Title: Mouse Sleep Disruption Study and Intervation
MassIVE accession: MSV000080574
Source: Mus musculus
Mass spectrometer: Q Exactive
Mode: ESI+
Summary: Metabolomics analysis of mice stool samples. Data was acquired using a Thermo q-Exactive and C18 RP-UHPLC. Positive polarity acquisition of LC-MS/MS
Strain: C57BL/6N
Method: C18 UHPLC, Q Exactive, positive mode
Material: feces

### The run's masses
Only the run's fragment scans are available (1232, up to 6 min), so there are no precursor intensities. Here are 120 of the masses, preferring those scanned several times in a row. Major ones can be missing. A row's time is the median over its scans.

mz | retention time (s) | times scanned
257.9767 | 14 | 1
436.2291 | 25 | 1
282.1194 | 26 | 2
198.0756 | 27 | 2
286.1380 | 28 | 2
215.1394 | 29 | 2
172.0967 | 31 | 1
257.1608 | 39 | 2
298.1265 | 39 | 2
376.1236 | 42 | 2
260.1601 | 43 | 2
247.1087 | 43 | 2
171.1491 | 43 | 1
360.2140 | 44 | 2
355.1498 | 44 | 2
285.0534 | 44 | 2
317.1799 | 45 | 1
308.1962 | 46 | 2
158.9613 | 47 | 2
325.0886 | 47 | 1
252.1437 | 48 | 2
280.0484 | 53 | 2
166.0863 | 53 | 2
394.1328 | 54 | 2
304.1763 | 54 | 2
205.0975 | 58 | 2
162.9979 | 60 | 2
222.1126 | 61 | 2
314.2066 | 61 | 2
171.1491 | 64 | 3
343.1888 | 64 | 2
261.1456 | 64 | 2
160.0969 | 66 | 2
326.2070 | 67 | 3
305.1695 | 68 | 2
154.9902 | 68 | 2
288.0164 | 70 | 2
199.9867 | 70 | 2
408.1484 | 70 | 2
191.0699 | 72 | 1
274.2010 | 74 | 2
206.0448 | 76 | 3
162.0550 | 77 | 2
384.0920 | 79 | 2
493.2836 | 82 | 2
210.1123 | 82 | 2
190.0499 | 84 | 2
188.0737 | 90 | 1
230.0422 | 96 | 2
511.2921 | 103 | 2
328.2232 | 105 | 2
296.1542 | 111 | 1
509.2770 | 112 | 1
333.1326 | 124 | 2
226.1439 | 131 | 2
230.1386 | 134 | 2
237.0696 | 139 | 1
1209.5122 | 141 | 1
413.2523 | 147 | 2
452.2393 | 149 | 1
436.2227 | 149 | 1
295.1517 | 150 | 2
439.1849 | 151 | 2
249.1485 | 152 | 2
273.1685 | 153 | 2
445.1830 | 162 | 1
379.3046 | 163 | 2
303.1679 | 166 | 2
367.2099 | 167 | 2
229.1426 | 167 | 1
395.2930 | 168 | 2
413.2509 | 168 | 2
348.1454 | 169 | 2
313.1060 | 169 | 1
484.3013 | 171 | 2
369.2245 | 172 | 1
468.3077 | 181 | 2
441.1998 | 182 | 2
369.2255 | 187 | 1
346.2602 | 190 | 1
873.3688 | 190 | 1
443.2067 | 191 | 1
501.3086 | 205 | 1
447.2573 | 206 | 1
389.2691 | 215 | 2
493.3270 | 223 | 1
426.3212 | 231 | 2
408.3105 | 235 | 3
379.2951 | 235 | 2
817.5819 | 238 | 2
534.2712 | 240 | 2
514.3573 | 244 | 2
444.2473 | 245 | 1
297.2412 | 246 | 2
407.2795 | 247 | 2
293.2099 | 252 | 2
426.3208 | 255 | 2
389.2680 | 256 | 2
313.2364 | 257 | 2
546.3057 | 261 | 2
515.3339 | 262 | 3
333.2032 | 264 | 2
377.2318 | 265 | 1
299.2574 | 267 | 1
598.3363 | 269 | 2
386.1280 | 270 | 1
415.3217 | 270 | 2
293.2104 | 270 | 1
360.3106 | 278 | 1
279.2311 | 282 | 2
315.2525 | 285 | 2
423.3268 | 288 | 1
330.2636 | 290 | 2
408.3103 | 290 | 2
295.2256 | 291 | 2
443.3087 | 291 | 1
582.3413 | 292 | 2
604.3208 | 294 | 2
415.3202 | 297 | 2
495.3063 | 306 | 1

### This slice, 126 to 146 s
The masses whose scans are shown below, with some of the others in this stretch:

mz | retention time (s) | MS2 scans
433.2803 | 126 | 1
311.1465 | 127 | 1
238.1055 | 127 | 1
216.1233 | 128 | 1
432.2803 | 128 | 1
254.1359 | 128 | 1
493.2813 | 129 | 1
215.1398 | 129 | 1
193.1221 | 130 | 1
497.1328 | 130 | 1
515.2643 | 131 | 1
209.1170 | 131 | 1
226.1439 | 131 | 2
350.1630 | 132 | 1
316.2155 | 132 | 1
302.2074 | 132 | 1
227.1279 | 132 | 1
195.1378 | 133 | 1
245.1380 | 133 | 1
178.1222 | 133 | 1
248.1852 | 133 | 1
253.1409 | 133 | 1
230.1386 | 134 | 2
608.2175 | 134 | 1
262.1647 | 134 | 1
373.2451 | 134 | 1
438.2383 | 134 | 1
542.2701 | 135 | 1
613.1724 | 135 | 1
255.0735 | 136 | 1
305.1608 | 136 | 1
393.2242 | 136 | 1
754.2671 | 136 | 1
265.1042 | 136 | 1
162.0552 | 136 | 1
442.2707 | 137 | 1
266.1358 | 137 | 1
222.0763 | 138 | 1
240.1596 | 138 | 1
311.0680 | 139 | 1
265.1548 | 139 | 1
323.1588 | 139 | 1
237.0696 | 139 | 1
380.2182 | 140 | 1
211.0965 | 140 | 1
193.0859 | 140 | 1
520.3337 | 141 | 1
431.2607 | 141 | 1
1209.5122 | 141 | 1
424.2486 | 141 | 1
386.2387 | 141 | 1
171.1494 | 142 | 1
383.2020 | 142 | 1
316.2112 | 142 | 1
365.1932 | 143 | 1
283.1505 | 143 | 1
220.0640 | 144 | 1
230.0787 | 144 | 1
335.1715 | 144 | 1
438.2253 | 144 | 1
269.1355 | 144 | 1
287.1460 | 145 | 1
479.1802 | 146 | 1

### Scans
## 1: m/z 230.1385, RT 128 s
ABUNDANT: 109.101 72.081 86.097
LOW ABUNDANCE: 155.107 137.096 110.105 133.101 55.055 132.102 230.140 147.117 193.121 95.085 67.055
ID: C11H20NO4+; most likely C11H19NO4 as [M+H]+. No structure assigned. Confidence 0.93. Likely class: Carboxylic acids and derivatives.
Annotated peaks:
m/z 230.140 C11H20NO4+ (precursor)
m/z 155.107 C9H15O2+ (C2H5NO2 lost)
m/z 137.096 C9H13O+ (C2H7NO3 lost)
m/z 133.101 C10H13+
m/z 132.102 C6H14NO2+ (C5H6O2 lost)
m/z 109.101 C8H13+
m/z 95.085 C7H11+
m/z 86.097 C5H12N+
m/z 72.081 C4H10N+
m/z 67.055 C5H7+
m/z 55.055 C4H7+

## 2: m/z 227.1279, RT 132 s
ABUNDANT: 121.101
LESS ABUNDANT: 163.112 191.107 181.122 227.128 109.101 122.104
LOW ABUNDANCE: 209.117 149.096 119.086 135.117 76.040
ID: Ion formula C12H19O4+; adduct and structure open. Confidence 1.00.
Annotated peaks:
m/z 227.128 C12H19O4+ (precursor)
m/z 209.117 C12H17O3+ (H2O lost)
m/z 191.107 C12H15O2+ (2 H2O lost)
m/z 181.122 C11H17O2+ (CH2O2 lost)
m/z 163.112 C11H15O+ (CH2O2 + H2O lost)
m/z 149.096 C10H13O+ (C2H6O3 lost)
m/z 135.117 C10H15+ (C2H4O4 lost)
m/z 121.101 C9H13+
m/z 119.086 C9H11+
m/z 109.101 C8H13+

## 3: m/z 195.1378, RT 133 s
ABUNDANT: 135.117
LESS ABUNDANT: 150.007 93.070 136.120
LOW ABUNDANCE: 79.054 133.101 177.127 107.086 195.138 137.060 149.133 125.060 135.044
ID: Ion formula C12H19O2+; adduct and structure open. Confidence 1.00.
Annotated peaks:
m/z 195.138 C12H19O2+ (precursor)
m/z 177.127 C12H17O+ (H2O lost)
m/z 149.133 C11H17+ (CH2O2 lost)
m/z 137.060 C8H9O2+ (C4H10 lost)
m/z 135.117 C10H15+ (C2H4O2 lost)
m/z 133.101 C10H13+ (C2H6O2 lost)
m/z 125.060 C7H9O2+ (C5H10 lost)
m/z 107.086 C8H11+ (C4H8O2 lost)
m/z 93.070 C7H9+
m/z 79.054 C6H7+

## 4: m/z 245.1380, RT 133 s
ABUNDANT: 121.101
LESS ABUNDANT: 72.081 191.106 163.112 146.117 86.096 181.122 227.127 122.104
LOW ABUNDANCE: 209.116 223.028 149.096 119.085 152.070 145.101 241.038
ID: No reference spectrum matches. No formula scored well. Precursor loses H2O to 227.127, 3 H2O to 191.106, CH2O2 + H2O to 181.122. Fragments with one fitting formula: 121.101 C9H13+, 86.096 C5H12N+, 72.081 C4H10N+.

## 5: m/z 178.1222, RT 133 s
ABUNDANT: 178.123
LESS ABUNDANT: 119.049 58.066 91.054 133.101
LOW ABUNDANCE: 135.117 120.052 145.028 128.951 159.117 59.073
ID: Ion formula C11H16NO+; adduct and structure open. Confidence 1.00.
Ranked candidates for C11H16NO [M]+:
(3-formylphenyl)methyl-trimethylazanium, C[N+](C)(C)Cc1cccc(C=O)c1 8%
(2-formylphenyl)methyl-trimethylazanium, C[N+](C)(C)Cc1ccccc1C=O 5%
something else 87%
Annotated peaks:
m/z 178.123 C11H16NO+ (precursor)
m/z 135.117 C10H15+ (HNCO lost)
m/z 133.101 C10H13+ (CH3NO lost)
m/z 119.049 C8H7O+ (C3H9N lost)
m/z 91.054 C7H7+ (C4H9NO lost)
m/z 58.066 C3H8N+

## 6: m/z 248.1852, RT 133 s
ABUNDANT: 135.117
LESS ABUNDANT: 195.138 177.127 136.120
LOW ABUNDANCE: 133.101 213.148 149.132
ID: C12H26NO4+; most likely C12H22O4 as [M+NH4]+. No structure assigned. Confidence 0.99.
Annotated peaks:
m/z 213.148 C12H21O3+ (H2O + NH3 lost)
m/z 195.138 C12H19O2+ (2 H2O + NH3 lost)
m/z 177.127 C12H17O+
m/z 149.132 C11H17+
m/z 135.117 C10H15+
m/z 133.101 C10H13+

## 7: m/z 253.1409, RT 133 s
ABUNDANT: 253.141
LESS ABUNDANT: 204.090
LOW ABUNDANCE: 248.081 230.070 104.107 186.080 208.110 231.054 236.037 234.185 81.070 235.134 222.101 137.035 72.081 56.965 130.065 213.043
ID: Comes out with scan 6, and together they fit one molecule, C12H22O4, as [M+NH4]+ there and [M+Na]+ here. Going by this scan only: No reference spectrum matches. No formula scored well. Fragments with one fitting formula: 130.065 C9H8N+, 104.107 C5H14NO+, 81.070 C6H9+, 72.081 C4H10N+.

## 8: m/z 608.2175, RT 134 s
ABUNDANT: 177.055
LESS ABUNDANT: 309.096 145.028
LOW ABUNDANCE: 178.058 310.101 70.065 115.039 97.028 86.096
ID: Tentatively COc1cc(C=CC(=O)OCC2OC(OC3C(O)COC(OC4COC(O)C(O)C4O)C3O)C(O)C2O)ccc1O or a related isomer (C25H34O16, [M+NH4]+). Confidence 0.52.
Annotated peaks:
m/z 309.096 C15H17O7+
m/z 177.055 C10H9O3+
m/z 145.028 C9H5O2+
m/z 115.039 C5H7O3+
m/z 97.028 C5H5O2+

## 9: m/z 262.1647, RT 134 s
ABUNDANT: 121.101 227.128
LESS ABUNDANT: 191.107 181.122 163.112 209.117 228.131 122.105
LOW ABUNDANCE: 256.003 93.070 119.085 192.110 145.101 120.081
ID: C12H24NO5+; most likely C12H20O5 as [M+NH4]+. No structure assigned. Confidence 0.96.
Annotated peaks:
m/z 227.128 C12H19O4+ (H2O + NH3 lost)
m/z 209.117 C12H17O3+ (2 H2O + NH3 lost)
m/z 191.107 C12H15O2+
m/z 181.122 C11H17O2+
m/z 163.112 C11H15O+
m/z 145.101 C11H13+
m/z 121.101 C9H13+
m/z 119.085 C9H11+
m/z 93.070 C7H9+

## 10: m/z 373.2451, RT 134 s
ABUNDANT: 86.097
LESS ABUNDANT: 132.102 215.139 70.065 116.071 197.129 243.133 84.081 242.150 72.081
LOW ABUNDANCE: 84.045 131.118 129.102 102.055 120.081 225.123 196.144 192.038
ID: Tentatively Gln-Leu-Ile, CCC(C)C(NC(=O)C(CC(C)C)NC(=O)C(N)CCC(N)=O)C(=O)O or a related isomer (C17H32N4O5, [M+H]+). Confidence 0.51.
Annotated peaks:
m/z 243.133 C11H19N2O4+
m/z 242.150 C11H20N3O3+
m/z 225.123 C11H17N2O3+
m/z 215.139 C10H19N2O3+
m/z 197.129 C10H17N2O2+
m/z 196.144 C10H18N3O+
m/z 132.102 C6H14NO2+
m/z 131.118 C6H15N2O+
m/z 129.102 C6H13N2O+
m/z 120.081 C8H10N+
m/z 116.071 C5H10NO2+
m/z 102.055 C4H8NO2+
m/z 86.097 C5H12N+
m/z 84.081 C5H10N+
m/z 84.045 C4H6NO+
m/z 72.081 C4H10N+
m/z 70.065 C4H8N+

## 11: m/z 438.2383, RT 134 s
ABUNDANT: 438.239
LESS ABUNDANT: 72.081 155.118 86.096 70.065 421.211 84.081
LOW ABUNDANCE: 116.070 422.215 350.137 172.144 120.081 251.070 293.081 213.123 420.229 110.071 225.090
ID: Tentatively Lunarine, O=C1CCC23C=CC(=O)NCCCCNCCCNC(=O)C=Cc4ccc(c2c4)OC3C1 or a related isomer (C25H31N3O4, [M+H]+). Confidence 0.51.
Ranked candidates for C25H31N3O4 [M+H]+:
Lunarine, O=C1CCC23C=CC(=O)NCCCCNCCCNC(=O)C=Cc4ccc(c2c4)OC3C1 25%
something else 75%
Annotated peaks:
m/z 438.239 C25H32N3O4+ (precursor)
m/z 421.211 C25H29N2O4+ (NH3 lost)
m/z 420.229 C25H30N3O3+ (H2O lost)
m/z 350.137 C21H20NO4+ (C4H12N2 lost)
m/z 293.081 C18H13O4+
m/z 251.070 C16H11O3+
m/z 225.090 C15H13O2+
m/z 213.123 C10H17N2O3+
m/z 172.144 C8H18N3O+
m/z 155.118 C8H15N2O+
m/z 120.081 C8H10N+
m/z 116.070 C5H10NO2+
m/z 110.071 C5H8N3+
m/z 86.096 C5H12N+
m/z 84.081 C5H10N+
m/z 72.081 C4H10N+
m/z 70.065 C4H8N+

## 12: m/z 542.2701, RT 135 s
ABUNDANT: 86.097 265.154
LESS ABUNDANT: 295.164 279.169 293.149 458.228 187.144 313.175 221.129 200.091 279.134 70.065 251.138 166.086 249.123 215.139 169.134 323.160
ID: C25H40N3O10+; most likely C25H39N3O10 as [M+H]+. No structure assigned. Confidence 0.93.
Ranked candidates for C25H39N3O10 [M+H]+:
CC(C)CC(NC(=O)C(NCC(=O)C(O)C(O)C(O)CO)C(C)O)C(=O)NC(Cc1ccccc1)C(=O)O (in silico) 16%
CCC(C)C(NC(=O)C(NCC(=O)C(O)C(O)C(O)CO)C(C)O)C(=O)NC(Cc1ccccc1)C(=O)O (in silico) 3%
something else 81%
Annotated peaks:
m/z 458.228 C24H32N3O6+
m/z 323.160 C16H23N2O5+
m/z 313.175 C15H25N2O5+
m/z 295.164 C15H23N2O4+
m/z 293.149 C15H21N2O4+
m/z 279.169 C15H23N2O3+
m/z 279.134 C14H19N2O4+
m/z 265.154 C14H21N2O3+
m/z 251.138 C13H19N2O3+
m/z 249.123 C13H17N2O3+
m/z 221.129 C12H17N2O2+
m/z 215.139 C10H19N2O3+
m/z 200.091 C9H14NO4+
m/z 187.144 C9H19N2O2+
m/z 169.134 C9H17N2O+
m/z 166.086 C9H12NO2+
m/z 86.097 C5H12N+
m/z 70.065 C4H8N+

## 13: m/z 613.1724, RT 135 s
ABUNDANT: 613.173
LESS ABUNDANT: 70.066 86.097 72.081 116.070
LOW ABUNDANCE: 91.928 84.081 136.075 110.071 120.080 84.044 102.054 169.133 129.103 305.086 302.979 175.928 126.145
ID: Elutes with scan 8, and together they fit one molecule, C25H34O16, as [M+NH4]+ there and [M+Na]+ here. Going by this scan only: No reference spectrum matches. No formula scored well. Fragments with one fitting formula: 129.103 C6H13N2O+, 120.080 C8H10N+, 116.070 C5H10NO2+, 110.071 C5H8N3+, 102.054 C4H8NO2+, 86.097 C5H12N+, 84.081 C5H10N+, 84.044 C4H6NO+, 72.081 C4H10N+, 70.066 C4H8N+.

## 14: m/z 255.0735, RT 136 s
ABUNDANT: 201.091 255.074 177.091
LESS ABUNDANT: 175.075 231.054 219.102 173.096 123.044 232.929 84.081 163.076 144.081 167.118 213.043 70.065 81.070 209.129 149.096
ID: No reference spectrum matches. No formula scored well. Fragments with one fitting formula: 144.081 C10H10N+, 84.081 C5H10N+, 81.070 C6H9+, 70.065 C4H8N+.

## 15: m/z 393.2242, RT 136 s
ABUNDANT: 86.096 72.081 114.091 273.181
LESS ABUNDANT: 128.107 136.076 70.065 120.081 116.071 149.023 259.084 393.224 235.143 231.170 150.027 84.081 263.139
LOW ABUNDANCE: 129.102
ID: Ion formula probably C17H33N2O8+. This scan alone may not settle the call. Confidence 0.56.
Annotated peaks:
m/z 393.224 C17H33N2O8+ (precursor)
m/z 273.181 C13H25N2O4+
m/z 263.139 C14H19N2O3+
m/z 231.170 C11H23N2O3+
m/z 149.023 C8H5O3+
m/z 136.076 C8H10NO+
m/z 129.102 C6H13N2O+
m/z 128.107 C7H14NO+
m/z 120.081 C8H10N+
m/z 116.071 C5H10NO2+
m/z 114.091 C6H12NO+
m/z 86.096 C5H12N+
m/z 84.081 C5H10N+
m/z 72.081 C4H10N+
m/z 70.065 C4H8N+

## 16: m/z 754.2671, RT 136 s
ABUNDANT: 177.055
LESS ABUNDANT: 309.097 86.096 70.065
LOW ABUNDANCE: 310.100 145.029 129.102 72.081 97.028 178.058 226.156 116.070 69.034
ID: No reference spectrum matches. No formula scored well. Fragments with one fitting formula: 97.028 C5H5O2+, 86.096 C5H12N+, 72.081 C4H10N+, 70.065 C4H8N+.

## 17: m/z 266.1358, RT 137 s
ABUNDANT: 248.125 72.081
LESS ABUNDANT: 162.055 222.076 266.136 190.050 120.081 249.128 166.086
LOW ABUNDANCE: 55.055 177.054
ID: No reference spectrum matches. Tentative formulas, best first: C12H21NNaO4+, score 0.38. Precursor loses H2O to 248.125. Fragments with one fitting formula: 72.081 C4H10N+.

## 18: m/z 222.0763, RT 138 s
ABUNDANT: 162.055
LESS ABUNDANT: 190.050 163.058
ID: C11H12NO4+; most likely C11H11NO4 as [M+H]+. No structure assigned. Confidence 0.96.
Ranked candidates for C11H11NO4 [M+H]+:
Methyl 5-hydroxyoxindole-3-acetate, COC(=O)CC1C(=O)Nc2ccc(O)cc21 12%
something else 88%
Annotated peaks:
m/z 190.050 C10H8NO3+ (CH4O lost)
m/z 162.055 C9H8NO2+ (C2H4O2 lost)

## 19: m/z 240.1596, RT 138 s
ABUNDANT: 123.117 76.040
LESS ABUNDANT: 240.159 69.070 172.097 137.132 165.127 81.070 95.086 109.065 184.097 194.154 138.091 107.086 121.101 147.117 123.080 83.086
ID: C13H22NO3+; most likely C13H21NO3 as [M+H]+. No structure assigned. Confidence 0.75.
Ranked candidates for C13H21NO3 [M+H]+:
CC(C)=CCCC(C)=CCC(=O)NCC(=O)O (in silico) 10%
C=C(C)C(CC=C(C)C)CC(=O)NCC(=O)O (in silico) 4%
something else 86%
Annotated peaks:
m/z 240.159 C13H22NO3+ (precursor)
m/z 194.154 C12H20NO+ (CH2O2 lost)
m/z 184.097 C9H14NO3+ (C4H8 lost)
m/z 172.097 C8H14NO3+ (C5H8 lost)
m/z 165.127 C11H17O+ (C2H5NO2 lost)
m/z 147.117 C11H15+ (C2H7NO3 lost)
m/z 138.091 C8H12NO+
m/z 137.132 C10H17+
m/z 123.117 C9H15+
m/z 123.080 C8H11O+
m/z 121.101 C9H13+
m/z 109.065 C7H9O+
m/z 107.086 C8H11+
m/z 95.086 C7H11+
m/z 83.086 C6H11+
m/z 81.070 C6H9+
m/z 76.040 C2H6NO2+
m/z 69.070 C5H9+

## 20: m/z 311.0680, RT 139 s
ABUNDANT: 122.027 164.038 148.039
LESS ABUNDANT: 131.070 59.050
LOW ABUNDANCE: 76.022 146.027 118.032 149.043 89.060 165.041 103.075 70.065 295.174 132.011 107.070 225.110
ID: C13H15N2O5S+; most likely C13H14N2O5S as [M+H]+. No structure assigned. Confidence 0.95. Likely class: Carboxylic acids and derivatives.
Annotated peaks:
m/z 164.038 C5H10NO3S+
m/z 148.039 C8H6NO2+
m/z 146.027 C5H8NO2S+
m/z 132.011 C4H6NO2S+
m/z 131.070 C6H11O3+
m/z 122.027 C3H8NO2S+
m/z 118.032 C4H8NOS+
m/z 103.075 C5H11O2+
m/z 89.060 C4H9O2+
m/z 76.022 C2H6NS+
m/z 70.065 C4H8N+
m/z 59.050 C3H7O+

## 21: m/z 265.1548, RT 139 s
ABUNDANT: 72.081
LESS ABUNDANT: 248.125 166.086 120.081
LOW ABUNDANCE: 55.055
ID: [M+H]+, C14H20N2O3, CC(C)C(N)C(=O)NC(Cc1ccccc1)C(=O)O, Valylphenylalanine [level 2].
Annotated peaks:
m/z 166.086 C9H12NO2+ (piece *NC(Cc1ccccc1)C(=O)O)
m/z 120.081 C8H10N+ phenylalanine immonium
m/z 72.081 C4H10N+ valine immonium
m/z 55.055 C4H7+

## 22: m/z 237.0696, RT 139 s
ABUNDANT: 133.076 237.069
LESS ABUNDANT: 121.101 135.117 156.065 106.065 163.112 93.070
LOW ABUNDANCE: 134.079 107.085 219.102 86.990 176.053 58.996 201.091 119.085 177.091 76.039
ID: Ion formula probably C11H13N2O2S+. The call may need more than this one scan. Confidence 0.78.
Annotated peaks:
m/z 237.069 C11H13N2O2S+ (precursor)
m/z 177.091 C11H13O2+ (N2S lost)
m/z 176.053 C10H10NS+ (CH3NO2 lost)
m/z 133.076 C8H9N2+
m/z 121.101 C9H13+
m/z 119.085 C9H11+
m/z 107.085 C8H11+
m/z 106.065 C7H8N+
m/z 93.070 C7H9+
m/z 86.990 C3H3OS+
m/z 76.039 C2H6NO2+
m/z 58.996 C2H3S+

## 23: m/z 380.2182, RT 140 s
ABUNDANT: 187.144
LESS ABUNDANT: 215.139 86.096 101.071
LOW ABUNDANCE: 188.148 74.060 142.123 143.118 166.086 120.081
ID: C19H30N3O5+; most likely C19H29N3O5 as [M+H]+. No structure assigned. Confidence 1.00. Likely class: Polypeptides.
Ranked candidates for C19H29N3O5 [M+H]+:
Thr-Ile-Phe, CCC(C)C(NC(=O)C(N)C(C)O)C(=O)NC(Cc1ccccc1)C(=O)O 44%
Thr-Leu-Phe, CC(C)CC(NC(=O)C(N)C(C)O)C(=O)NC(Cc1ccccc1)C(=O)O 7%
something else 49%
Annotated peaks:
m/z 215.139 C10H19N2O3+
m/z 187.144 C9H19N2O2+
m/z 166.086 C9H12NO2+
m/z 143.118 C7H15N2O+
m/z 142.123 C8H16NO+
m/z 120.081 C8H10N+
m/z 101.071 C4H9N2O+
m/z 86.096 C5H12N+
m/z 74.060 C3H8NO+

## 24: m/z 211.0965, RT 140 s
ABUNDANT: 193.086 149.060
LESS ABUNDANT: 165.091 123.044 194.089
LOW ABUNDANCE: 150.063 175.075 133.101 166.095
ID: C11H15O4+; most likely C11H14O4 as [M+H]+. No structure assigned. Confidence 0.99.
Ranked candidates for C11H14O4 [M+H]+:
O=C(O)CCCCc1cc(O)cc(O)c1 42%
5-34DiHydroxyPhenylValeric acid, O=C(O)CCCCc1ccc(O)c(O)c1 8%
something else 50%
Annotated peaks:
m/z 193.086 C11H13O3+ (H2O lost)
m/z 175.075 C11H11O2+ (2 H2O lost)
m/z 165.091 C10H13O2+ (CH2O2 lost)
m/z 149.060 C9H9O2+ (C2H6O2 lost)
m/z 133.101 C10H13+ (CH2O4 lost)
m/z 123.044 C7H7O2+ (C4H8O2 lost)

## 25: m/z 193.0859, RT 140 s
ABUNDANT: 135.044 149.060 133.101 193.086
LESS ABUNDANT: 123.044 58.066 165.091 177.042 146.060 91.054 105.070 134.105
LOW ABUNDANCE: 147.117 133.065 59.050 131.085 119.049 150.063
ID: Comes out with scan 24, and together they fit one molecule, C11H14O4, as [M+H]+ there and [M+H-H2O]+ here. Tentatively Sinapyl alcohol, COc1cc(C=CCO)cc(OC)c1O or a related isomer (C11H14O4, [M+H-H2O]+). This scan alone may not settle the call. Confidence 0.60.
Ranked candidates for C11H14O4 [M+H-H2O]+:
Sinapyl alcohol, COc1cc(C=CCO)cc(OC)c1O 26%
something else 74%
Annotated peaks:
m/z 193.086 C11H13O3+ (precursor)
m/z 165.091 C10H13O2+ (CO lost)
m/z 149.060 C9H9O2+ (C2H4O lost)
m/z 135.044 C8H7O2+ (C3H6O lost)
m/z 133.065 C9H9O+ (C2H4O2 lost)
m/z 131.085 C10H11+ (CH2O3 lost)
m/z 123.044 C7H7O2+ (C4H6O lost)
m/z 119.049 C8H7O+ (C3H6O2 lost)
m/z 105.070 C8H9+ (C3H4O3 lost)
m/z 91.054 C7H7+
m/z 59.050 C3H7O+

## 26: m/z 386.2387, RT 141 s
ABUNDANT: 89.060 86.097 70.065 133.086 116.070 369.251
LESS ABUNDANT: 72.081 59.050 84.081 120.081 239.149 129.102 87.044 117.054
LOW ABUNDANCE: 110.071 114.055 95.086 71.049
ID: Ion formula probably C17H32N5O5+. The call may need more than this one scan. Confidence 0.61.
Annotated peaks:
m/z 239.149 C11H19N4O2+
m/z 129.102 C6H13N2O+
m/z 120.081 C8H10N+
m/z 117.054 C5H9O3+
m/z 116.070 C5H10NO2+
m/z 114.055 C5H8NO2+
m/z 110.071 C5H8N3+
m/z 95.086 C7H11+
m/z 87.044 C4H7O2+
m/z 86.097 C5H12N+
m/z 84.081 C5H10N+
m/z 72.081 C4H10N+
m/z 71.049 C4H7O+
m/z 70.065 C4H8N+
m/z 59.050 C3H7O+

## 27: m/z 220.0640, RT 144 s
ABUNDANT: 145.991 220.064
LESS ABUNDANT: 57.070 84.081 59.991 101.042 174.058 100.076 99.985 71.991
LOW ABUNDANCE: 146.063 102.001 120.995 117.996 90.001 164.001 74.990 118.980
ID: C8H14NO4S+; most likely C8H13NO4S as [M+H]+. No structure assigned. Confidence 0.98.
Annotated peaks:
m/z 220.064 C8H14NO4S+ (precursor)
m/z 174.058 C7H12NO2S+ (CH2O2 lost)
m/z 164.001 C4H6NO4S+ (C4H8 lost)
m/z 146.063 C6H12NOS+ (C2H2O3 lost)
m/z 145.991 C4H4NO3S+ (C4H10O lost)
m/z 120.995 C3H5O3S+ (C5H9NO lost)
m/z 118.980 C3H3O3S+
m/z 117.996 C3H4NO2S+
m/z 102.001 C3H4NOS+
m/z 101.042 C5H9S+
m/z 100.076 C5H10NO+
m/z 99.985 C3H2NOS+
m/z 90.001 C2H4NOS+
m/z 84.081 C5H10N+
m/z 74.990 C2H3OS+
m/z 71.991 C2H2NS+
m/z 59.991 CH2NS+
m/z 57.070 C4H9+

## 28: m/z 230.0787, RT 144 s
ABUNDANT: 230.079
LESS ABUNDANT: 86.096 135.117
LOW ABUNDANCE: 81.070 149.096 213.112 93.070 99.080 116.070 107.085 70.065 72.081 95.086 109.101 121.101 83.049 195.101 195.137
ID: Ion formula probably C11H13NNaO3+. Confidence 0.82.
Annotated peaks:
m/z 230.079 C11H13NNaO3+ (precursor)
m/z 149.096 C10H13O+ (CNNaO2 lost)
m/z 121.101 C9H13+
m/z 116.070 C5H10NO2+
m/z 109.101 C8H13+
m/z 107.085 C8H11+
m/z 99.080 C6H11O+
m/z 95.086 C7H11+
m/z 93.070 C7H9+
m/z 83.049 C5H7O+
m/z 81.070 C6H9+
m/z 72.081 C4H10N+
m/z 70.065 C4H8N+

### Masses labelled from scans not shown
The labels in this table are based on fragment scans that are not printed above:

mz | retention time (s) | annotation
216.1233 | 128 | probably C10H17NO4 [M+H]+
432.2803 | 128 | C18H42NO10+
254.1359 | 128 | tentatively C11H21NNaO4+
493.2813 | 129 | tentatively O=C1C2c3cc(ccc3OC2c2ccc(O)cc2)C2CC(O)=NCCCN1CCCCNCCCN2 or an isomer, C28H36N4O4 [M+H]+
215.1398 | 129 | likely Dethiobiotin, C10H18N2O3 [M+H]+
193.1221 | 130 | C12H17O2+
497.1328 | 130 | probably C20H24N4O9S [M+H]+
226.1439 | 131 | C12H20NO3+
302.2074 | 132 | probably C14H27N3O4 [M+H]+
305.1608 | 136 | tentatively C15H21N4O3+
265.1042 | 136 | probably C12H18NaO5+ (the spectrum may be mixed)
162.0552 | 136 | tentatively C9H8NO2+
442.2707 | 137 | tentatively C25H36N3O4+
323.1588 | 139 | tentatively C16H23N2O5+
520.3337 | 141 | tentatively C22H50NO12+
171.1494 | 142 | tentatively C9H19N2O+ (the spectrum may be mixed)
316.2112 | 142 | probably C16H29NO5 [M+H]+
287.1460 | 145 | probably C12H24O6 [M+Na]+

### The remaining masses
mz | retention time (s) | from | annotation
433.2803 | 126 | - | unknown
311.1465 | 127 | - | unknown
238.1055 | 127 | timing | probably [M+Na]+ of the molecule that gives 216.1233 (C10H17NO4)
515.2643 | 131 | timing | probably [M+Na]+ of the molecule that gives 493.2813 (C28H36N4O4)
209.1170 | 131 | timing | probably [M+H-2H2O]+ of the molecule that gives 262.1647 (C12H20O5)
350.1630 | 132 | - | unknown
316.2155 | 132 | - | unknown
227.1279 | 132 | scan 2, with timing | probably [M+H-H2O]+ of the molecule that gives 262.1647 (C12H20O5)
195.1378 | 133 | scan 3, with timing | probably [M+H-2H2O]+ of the molecule that gives 248.1852 (C12H22O4)
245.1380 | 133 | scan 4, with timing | probably [M+H]+ of the molecule that gives 262.1647 (C12H20O5)
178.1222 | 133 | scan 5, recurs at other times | C11H16NO+ (perhaps background, or a peak's tail)
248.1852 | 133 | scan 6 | probably C12H22O4 [M+NH4]+
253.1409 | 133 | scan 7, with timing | probably [M+Na]+ of the molecule that gives 248.1852 (C12H22O4)
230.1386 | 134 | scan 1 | probably C11H19NO4 [M+H]+
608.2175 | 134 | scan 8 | tentatively COc1cc(C=CC(=O)OCC2OC(OC3C(O)COC(OC4COC(O)C(O)C4O)C3O)C(O)C2O)ccc1O or an isomer, C25H34O16 [M+NH4]+
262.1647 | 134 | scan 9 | probably C12H20O5 [M+NH4]+
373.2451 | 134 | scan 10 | tentatively Gln-Leu-Ile or an isomer, C17H32N4O5 [M+H]+
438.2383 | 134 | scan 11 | tentatively Lunarine or an isomer, C25H31N3O4 [M+H]+
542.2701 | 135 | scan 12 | probably C25H39N3O10 [M+H]+
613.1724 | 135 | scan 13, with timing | probably [M+Na]+ of the molecule that gives 608.2175 (C25H34O16)
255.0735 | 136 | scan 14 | unknown
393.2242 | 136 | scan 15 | tentatively C17H33N2O8+
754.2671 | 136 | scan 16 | unknown
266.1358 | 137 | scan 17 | unknown
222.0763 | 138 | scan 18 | probably C11H11NO4 [M+H]+
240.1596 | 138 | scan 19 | probably C13H21NO3 [M+H]+
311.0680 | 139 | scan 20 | probably C13H14N2O5S [M+H]+
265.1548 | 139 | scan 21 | putatively Valylphenylalanine, C14H20N2O3 [M+H]+
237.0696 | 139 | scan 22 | tentatively C11H13N2O2S+
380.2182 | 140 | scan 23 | probably C19H29N3O5 [M+H]+
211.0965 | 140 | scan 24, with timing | probably [M+H]+ of the molecule that gives 193.0859 (tentatively Sinapyl alcohol or an isomer)
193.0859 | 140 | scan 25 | tentatively Sinapyl alcohol or an isomer, C11H14O4 [M+H-H2O]+
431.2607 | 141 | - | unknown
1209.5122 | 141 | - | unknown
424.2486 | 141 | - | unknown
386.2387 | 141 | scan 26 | tentatively C17H32N5O5+
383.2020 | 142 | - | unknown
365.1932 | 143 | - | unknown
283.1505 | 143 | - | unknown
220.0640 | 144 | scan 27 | probably C8H13NO4S [M+H]+
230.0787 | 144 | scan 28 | tentatively C11H13NNaO3+
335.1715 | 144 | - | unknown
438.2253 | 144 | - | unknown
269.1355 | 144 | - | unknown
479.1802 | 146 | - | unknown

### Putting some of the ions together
- At 128 s, 2 masses probably come from one molecule, C10H17NO4: 216.1233 [M+H]+ and 238.1055 [M+Na]+.
- At 129 s, 2 masses probably come from one molecule, tentatively O=C1C2c3cc(ccc3OC2c2ccc(O)cc2)C2CC(O)=NCCCN1CCCCNCCCN2 or an isomer (C28H36N4O4): 493.2813 [M+H]+ and 515.2643 [M+Na]+.
- At 133 s, 3 masses probably come from one molecule, C12H22O4: 248.1852 [M+NH4]+, 253.1409 [M+Na]+ and 195.1378 [M+H-2H2O]+.
- At 134 s, 2 masses probably come from one molecule, tentatively COc1cc(C=CC(=O)OCC2OC(OC3C(O)COC(OC4COC(O)C(O)C4O)C3O)C(O)C2O)ccc1O or an isomer (C25H34O16): 608.2175 [M+NH4]+ and 613.1724 [M+Na]+.
- At 134 s, 4 masses probably come from one molecule, C12H20O5: 262.1647 [M+NH4]+, 245.1380 [M+H]+, 227.1279 [M+H-H2O]+ and 209.1170 [M+H-2H2O]+.
- At 140 s, 2 masses probably come from one molecule, tentatively Sinapyl alcohol or an isomer (C11H14O4): 193.0859 [M+H-H2O]+ and 211.0965 [M+H]+.